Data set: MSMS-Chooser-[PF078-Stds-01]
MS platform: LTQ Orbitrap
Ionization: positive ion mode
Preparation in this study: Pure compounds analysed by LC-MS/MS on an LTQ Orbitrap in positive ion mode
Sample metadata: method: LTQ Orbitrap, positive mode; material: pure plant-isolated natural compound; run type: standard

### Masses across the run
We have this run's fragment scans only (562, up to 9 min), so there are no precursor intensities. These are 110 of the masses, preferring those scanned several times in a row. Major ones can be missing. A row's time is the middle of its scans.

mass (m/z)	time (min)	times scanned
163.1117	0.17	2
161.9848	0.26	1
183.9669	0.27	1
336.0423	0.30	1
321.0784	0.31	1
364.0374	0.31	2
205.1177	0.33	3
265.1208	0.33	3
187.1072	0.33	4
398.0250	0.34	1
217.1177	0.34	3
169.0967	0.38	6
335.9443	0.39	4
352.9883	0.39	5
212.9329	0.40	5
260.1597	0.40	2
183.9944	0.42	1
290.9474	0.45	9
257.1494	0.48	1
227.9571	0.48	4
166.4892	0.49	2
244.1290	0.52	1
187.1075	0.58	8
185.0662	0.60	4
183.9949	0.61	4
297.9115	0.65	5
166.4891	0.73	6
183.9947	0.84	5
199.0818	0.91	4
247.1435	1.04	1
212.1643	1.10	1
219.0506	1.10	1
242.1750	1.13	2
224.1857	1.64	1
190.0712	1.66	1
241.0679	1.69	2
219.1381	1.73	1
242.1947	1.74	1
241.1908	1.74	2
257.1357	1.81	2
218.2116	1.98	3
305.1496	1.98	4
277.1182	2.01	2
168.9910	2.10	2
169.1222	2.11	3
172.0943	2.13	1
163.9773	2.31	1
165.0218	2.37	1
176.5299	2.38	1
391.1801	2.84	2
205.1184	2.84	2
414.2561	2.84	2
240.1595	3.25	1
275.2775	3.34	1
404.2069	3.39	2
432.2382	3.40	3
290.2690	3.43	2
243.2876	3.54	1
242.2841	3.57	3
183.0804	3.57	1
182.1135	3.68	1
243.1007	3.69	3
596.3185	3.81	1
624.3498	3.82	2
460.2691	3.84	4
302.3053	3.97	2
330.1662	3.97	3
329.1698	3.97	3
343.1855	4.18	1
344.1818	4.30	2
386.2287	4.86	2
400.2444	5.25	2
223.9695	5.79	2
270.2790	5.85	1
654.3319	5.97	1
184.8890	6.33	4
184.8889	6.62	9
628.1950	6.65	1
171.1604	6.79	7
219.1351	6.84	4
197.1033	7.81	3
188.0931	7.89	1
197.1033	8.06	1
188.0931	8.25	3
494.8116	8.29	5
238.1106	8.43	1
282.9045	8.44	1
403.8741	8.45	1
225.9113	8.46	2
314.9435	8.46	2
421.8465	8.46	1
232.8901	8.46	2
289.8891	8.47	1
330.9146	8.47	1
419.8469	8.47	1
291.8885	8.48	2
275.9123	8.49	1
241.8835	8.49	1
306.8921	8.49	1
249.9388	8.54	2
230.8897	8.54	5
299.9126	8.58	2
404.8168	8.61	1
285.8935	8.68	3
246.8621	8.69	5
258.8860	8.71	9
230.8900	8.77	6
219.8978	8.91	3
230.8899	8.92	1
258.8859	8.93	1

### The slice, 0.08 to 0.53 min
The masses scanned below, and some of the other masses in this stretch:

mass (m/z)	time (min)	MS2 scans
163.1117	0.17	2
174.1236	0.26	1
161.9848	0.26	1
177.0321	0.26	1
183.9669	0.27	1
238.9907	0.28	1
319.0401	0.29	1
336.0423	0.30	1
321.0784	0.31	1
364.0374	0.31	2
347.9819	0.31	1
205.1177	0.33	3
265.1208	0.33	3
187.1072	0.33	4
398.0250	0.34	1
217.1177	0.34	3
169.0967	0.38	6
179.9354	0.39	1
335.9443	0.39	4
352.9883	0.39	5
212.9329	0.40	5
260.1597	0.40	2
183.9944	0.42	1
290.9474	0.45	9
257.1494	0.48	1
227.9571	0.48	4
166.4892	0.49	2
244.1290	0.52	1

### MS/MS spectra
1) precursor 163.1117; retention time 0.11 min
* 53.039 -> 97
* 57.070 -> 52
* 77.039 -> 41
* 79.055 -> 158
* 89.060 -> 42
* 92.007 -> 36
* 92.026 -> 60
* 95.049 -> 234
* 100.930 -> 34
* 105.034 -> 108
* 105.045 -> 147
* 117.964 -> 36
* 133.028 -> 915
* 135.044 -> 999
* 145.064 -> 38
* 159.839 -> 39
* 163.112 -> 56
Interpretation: Best ion formula, uncertain: C11H15O+. This spectrum alone may not be enough to confirm it.

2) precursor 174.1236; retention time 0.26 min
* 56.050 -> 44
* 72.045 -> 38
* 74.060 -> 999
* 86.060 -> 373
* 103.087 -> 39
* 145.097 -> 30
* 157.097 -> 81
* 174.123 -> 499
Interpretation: Ion C7H16N3O2+, likely [M+H]+ of C7H15N3O2; structure open. Confidence 0.93.
Peak formulas, by exact mass: 174.123 C7H16N3O2+ precursor; 157.097 C7H13N2O2+ (NH3 lost); 86.060 C4H8NO+ (C3H8N2O lost); 74.060 C3H8NO+; 56.050 C3H6N+

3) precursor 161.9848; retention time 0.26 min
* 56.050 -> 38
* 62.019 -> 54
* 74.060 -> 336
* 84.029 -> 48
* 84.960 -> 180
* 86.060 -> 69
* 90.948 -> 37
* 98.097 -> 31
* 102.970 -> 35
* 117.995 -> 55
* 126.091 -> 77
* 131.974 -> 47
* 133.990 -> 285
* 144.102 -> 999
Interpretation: Mass differences fit CO to 133.990. Formula: undetermined. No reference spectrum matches.

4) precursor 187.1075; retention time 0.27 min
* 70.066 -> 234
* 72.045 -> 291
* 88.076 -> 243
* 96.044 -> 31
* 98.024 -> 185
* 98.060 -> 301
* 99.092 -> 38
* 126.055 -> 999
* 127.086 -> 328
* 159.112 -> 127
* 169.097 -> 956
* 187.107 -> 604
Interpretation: Composition C8H15N2O3+; not identified further. Confidence 1.00.
Peak formulas, by exact mass: 187.107 C8H15N2O3+ precursor; 169.097 C8H13N2O2+ (H2O lost); 159.112 C7H15N2O2+ (CO lost); 127.086 C6H11N2O+ (C2H4O2 lost); 126.055 C6H8NO2+ (C2H7NO lost); 98.060 C5H8NO+ (C3H7NO2 lost); 98.024 C4H4NO2+ (C4H11NO lost); 88.076 C4H10NO+ (C4H5NO2 lost); 72.045 C3H6NO+; 70.066 C4H8N+

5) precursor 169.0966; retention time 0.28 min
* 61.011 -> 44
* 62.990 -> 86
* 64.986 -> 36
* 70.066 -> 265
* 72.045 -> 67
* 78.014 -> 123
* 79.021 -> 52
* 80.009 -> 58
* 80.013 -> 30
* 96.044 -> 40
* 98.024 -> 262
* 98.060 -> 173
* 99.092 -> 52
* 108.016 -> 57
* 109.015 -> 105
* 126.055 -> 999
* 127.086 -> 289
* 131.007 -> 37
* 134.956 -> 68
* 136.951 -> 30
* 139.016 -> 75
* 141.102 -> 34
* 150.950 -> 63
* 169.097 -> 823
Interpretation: Ion C8H13N2O2+, likely [M+H]+ of C8H12N2O2; structure open. Confidence 0.83.
Peak formulas, by exact mass: 169.097 C8H13N2O2+ precursor; 127.086 C6H11N2O+ (C2H2O lost); 126.055 C6H8NO2+ (C2H5N lost); 99.092 C5H11N2+ (C3H2O2 lost); 98.060 C5H8NO+ (C3H5NO lost); 98.024 C4H4NO2+ (C4H9N lost); 72.045 C3H6NO+ (C5H7NO lost); 70.066 C4H8N+ (C4H5NO2 lost)

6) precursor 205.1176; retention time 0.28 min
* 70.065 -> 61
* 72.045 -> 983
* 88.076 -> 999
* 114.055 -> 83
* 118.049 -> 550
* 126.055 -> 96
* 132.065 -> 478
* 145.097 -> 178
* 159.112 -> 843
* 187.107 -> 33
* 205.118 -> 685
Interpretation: Ion C8H17N2O4+, likely [M+H]+ of C8H16N2O4; structure open. Confidence 0.99. Likely class: Carboxylic acids and derivatives.
Peak formulas, by exact mass: 205.118 C8H17N2O4+ precursor; 159.112 C7H15N2O2+ (CH2O2 lost); 145.097 C6H13N2O2+ (C2H4O2 lost); 132.065 C5H10NO3+ (C3H7NO lost); 126.055 C6H8NO2+; 118.049 C4H8NO3+ (C4H9NO lost); 114.055 C5H8NO2+ (C3H9NO2 lost); 88.076 C4H10NO+; 72.045 C3H6NO+; 70.065 C4H8N+
Possible structures for C8H16N2O4 [M+H]+ (probability): CCNC(=O)CC(NCCO)C(=O)O (in silico), p=0.09; CN(C)C(=O)CC(NCCO)C(=O)O (in silico), p=0.03; something else, p=0.88

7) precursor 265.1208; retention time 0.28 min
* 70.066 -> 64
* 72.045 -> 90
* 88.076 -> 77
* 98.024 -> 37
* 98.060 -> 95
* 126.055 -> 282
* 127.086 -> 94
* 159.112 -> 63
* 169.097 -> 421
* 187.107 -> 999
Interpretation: By mass alone: 88.076 C4H10NO+, 72.045 C3H6NO+, 70.066 C4H8N+. Candidate ion formulas, none certain: C10H21N2O4S+ 0.42. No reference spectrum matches.

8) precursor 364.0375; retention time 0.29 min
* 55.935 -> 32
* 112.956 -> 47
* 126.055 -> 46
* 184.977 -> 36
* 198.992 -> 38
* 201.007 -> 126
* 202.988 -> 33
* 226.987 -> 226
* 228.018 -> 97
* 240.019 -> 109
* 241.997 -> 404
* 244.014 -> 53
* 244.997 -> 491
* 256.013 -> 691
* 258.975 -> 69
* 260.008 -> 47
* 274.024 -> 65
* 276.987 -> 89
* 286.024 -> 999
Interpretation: Candidate ion formulas, none certain: C9H18NO10S2+ 0.10. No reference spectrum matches.

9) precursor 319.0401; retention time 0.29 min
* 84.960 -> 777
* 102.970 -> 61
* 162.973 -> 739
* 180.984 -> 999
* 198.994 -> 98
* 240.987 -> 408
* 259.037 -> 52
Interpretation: Reads as inorganic or metal-containing ion. Confidence 0.80.

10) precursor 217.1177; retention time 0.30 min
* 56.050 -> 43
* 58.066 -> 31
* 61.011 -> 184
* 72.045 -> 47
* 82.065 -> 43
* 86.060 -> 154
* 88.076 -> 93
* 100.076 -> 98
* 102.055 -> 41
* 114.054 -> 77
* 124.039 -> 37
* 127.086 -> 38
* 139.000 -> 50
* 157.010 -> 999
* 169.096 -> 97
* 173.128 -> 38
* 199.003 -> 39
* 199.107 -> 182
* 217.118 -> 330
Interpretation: Best ion formula, uncertain: C9H17N2O4+. Much of the strong signal is not assigned to this ion.

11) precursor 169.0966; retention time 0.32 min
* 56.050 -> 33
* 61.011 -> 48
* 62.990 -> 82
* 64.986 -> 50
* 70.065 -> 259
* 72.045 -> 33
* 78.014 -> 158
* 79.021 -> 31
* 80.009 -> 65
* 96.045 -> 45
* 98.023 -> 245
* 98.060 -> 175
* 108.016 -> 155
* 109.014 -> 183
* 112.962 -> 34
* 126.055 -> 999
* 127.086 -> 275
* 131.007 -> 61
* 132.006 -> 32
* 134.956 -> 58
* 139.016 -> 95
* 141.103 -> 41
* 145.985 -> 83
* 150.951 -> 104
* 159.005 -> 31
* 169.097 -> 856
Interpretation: Ion C8H13N2O2+, likely [M+H]+ of C8H12N2O2; structure open. Confidence 0.83.
Peak formulas, by exact mass: 169.097 C8H13N2O2+ precursor; 141.103 C7H13N2O+ (CO lost); 127.086 C6H11N2O+ (C2H2O lost); 126.055 C6H8NO2+ (C2H5N lost); 98.060 C5H8NO+ (C3H5NO lost); 98.023 C4H4NO2+ (C4H9N lost); 96.045 C5H6NO+ (C3H7NO lost); 70.065 C4H8N+ (C4H5NO2 lost)

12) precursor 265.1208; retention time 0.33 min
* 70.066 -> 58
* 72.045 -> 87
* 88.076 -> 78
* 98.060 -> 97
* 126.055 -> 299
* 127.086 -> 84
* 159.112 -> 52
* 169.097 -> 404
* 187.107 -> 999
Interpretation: Candidate ion formulas, none certain: C10H21N2O4S+ 0.62. If right, neutral C10H20N2O4S, [M+H]+. Under C10H21N2O4S+: fragment formulas: 187.107 C8H15N2O3+, 169.097 C8H13N2O2+, 159.112 C7H15N2O2+, 127.086 C6H11N2O+, 126.055 C6H8NO2+, 98.060 C5H8NO+, 88.076 C4H10NO+, 72.045 C3H6NO+, 70.066 C4H8N+. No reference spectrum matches.

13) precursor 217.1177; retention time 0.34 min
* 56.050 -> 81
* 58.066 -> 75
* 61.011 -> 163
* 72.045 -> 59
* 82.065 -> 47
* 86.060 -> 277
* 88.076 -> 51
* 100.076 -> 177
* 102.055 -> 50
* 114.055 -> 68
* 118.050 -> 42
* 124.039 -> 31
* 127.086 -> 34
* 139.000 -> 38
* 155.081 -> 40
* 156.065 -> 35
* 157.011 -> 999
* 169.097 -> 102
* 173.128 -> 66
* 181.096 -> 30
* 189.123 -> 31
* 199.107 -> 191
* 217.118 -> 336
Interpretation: Best ion formula, uncertain: C9H17N2O4+.

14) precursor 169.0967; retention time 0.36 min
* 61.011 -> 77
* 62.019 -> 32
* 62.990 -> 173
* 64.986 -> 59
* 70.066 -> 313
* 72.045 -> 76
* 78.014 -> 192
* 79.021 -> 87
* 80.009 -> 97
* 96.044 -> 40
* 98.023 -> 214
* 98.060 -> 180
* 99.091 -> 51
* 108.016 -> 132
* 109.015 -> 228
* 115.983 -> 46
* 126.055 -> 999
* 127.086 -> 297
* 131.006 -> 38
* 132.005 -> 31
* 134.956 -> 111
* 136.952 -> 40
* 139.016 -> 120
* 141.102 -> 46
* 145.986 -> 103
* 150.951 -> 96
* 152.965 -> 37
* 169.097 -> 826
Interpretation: Ion C8H13N2O2+, likely [M+H]+ of C8H12N2O2; structure open. Confidence 0.83.
Peak formulas, by exact mass: 169.097 C8H13N2O2+ precursor; 141.102 C7H13N2O+ (CO lost); 127.086 C6H11N2O+ (C2H2O lost); 126.055 C6H8NO2+ (C2H5N lost); 99.091 C5H11N2+ (C3H2O2 lost); 98.060 C5H8NO+ (C3H5NO lost); 98.023 C4H4NO2+ (C4H9N lost); 72.045 C3H6NO+ (C5H7NO lost); 70.066 C4H8N+ (C4H5NO2 lost)

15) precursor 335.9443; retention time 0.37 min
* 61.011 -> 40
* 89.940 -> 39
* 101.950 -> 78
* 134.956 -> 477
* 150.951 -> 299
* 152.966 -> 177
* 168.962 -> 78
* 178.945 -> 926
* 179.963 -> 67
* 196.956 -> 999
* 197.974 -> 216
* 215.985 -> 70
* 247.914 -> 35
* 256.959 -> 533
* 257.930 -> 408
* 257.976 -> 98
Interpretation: Reads as inorganic or metal-containing ion. Confidence 0.80.

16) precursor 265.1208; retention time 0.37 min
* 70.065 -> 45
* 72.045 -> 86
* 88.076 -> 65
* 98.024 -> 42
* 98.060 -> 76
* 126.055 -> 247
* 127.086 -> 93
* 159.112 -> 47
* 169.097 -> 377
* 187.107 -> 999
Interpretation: By mass alone: 88.076 C4H10NO+, 72.045 C3H6NO+. Candidate ion formulas, none certain: C10H21N2O4S+ 0.42. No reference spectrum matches.

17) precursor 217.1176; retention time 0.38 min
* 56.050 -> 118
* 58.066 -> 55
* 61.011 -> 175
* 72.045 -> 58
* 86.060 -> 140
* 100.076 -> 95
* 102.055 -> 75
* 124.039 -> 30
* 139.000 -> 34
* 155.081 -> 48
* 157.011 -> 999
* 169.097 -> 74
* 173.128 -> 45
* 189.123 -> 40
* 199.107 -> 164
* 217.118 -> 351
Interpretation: Best ion formula, uncertain: C9H17N2O4+. Much of the strong signal is not assigned to this ion.

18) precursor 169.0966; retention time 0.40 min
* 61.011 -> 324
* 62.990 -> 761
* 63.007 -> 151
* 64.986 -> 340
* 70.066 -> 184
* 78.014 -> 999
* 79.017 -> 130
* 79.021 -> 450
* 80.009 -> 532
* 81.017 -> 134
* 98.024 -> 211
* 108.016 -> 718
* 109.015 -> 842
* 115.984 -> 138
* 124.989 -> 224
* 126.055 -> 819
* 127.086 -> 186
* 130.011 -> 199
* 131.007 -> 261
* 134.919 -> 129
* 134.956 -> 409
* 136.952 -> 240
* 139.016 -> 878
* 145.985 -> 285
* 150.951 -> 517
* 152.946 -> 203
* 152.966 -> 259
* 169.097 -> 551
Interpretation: Best ion formula, uncertain: C8H13N2O2+. Another ion of the same compound would help confirm this. Much of the strong signal is not assigned to this ion.

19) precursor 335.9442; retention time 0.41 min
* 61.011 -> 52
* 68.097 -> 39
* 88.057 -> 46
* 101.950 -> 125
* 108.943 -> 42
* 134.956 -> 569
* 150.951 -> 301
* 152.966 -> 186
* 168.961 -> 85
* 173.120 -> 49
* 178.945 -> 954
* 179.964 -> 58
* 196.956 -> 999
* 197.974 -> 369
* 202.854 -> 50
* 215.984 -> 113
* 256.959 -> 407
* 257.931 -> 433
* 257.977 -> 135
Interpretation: Reads as inorganic or metal-containing ion. Confidence 0.80.

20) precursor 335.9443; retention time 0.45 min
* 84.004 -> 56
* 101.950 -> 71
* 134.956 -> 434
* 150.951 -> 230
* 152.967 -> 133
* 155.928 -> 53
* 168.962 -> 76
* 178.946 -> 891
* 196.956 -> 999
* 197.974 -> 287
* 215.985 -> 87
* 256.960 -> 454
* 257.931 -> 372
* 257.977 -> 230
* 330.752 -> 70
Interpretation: Reads as inorganic or metal-containing ion. Confidence 0.80.

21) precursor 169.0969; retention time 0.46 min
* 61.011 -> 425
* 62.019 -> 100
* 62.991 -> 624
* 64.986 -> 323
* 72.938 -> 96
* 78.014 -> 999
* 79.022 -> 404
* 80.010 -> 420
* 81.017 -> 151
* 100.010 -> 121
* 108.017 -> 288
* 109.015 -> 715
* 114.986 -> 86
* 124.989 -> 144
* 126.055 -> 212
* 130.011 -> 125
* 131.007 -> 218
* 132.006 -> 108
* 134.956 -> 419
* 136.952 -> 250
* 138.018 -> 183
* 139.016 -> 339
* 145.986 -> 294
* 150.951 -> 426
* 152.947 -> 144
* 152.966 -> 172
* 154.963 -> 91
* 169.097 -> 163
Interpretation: Best ion formula, uncertain: C8H13N2O2+. A better scan would help confirm this. Much of the strong signal is not assigned to this ion.

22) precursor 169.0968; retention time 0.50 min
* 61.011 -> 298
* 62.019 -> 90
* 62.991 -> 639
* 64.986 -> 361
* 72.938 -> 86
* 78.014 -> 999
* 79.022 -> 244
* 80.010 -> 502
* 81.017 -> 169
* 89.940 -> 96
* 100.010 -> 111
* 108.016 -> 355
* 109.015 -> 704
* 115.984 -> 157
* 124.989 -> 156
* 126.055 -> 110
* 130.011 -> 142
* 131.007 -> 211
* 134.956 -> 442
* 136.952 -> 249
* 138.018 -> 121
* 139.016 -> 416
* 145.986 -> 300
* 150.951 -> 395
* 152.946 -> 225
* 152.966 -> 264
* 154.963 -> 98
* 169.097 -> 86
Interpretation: Best ion formula, uncertain: C8H13N2O2+. A better scan would help confirm this. Much of the strong signal is not assigned to this ion.

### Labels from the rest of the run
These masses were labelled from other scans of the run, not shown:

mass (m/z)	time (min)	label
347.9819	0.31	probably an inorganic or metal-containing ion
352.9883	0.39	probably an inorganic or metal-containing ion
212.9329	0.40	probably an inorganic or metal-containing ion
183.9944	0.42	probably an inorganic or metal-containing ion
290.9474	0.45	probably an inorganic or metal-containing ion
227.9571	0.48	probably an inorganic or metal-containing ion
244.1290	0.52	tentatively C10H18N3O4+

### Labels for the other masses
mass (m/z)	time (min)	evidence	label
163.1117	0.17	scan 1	tentatively C11H15O+
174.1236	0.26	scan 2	probably C7H15N3O2 [M+H]+
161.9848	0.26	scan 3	unknown
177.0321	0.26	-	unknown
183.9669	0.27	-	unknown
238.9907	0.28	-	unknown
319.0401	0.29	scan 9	probably an inorganic or metal-containing ion
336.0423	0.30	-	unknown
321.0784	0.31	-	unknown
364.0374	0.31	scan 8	unknown
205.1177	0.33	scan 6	probably C8H16N2O4 [M+H]+
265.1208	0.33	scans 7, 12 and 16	unknown
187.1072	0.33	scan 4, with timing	probably [M+H-H2O]+ of the molecule that gives 205.1177 (C8H16N2O4)
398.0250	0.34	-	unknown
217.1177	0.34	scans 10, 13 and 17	tentatively C9H17N2O4+ (the spectrum may be mixed)
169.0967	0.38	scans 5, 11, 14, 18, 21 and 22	probably C8H12N2O2 [M+H]+
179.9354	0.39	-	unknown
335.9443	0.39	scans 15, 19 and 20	probably an inorganic or metal-containing ion
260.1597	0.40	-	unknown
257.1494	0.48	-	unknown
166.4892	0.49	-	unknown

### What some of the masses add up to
- At 0.33 min, 2 masses probably come from one molecule, C8H16N2O4: 205.1177 [M+H]+ and 187.1072 [M+H-H2O]+.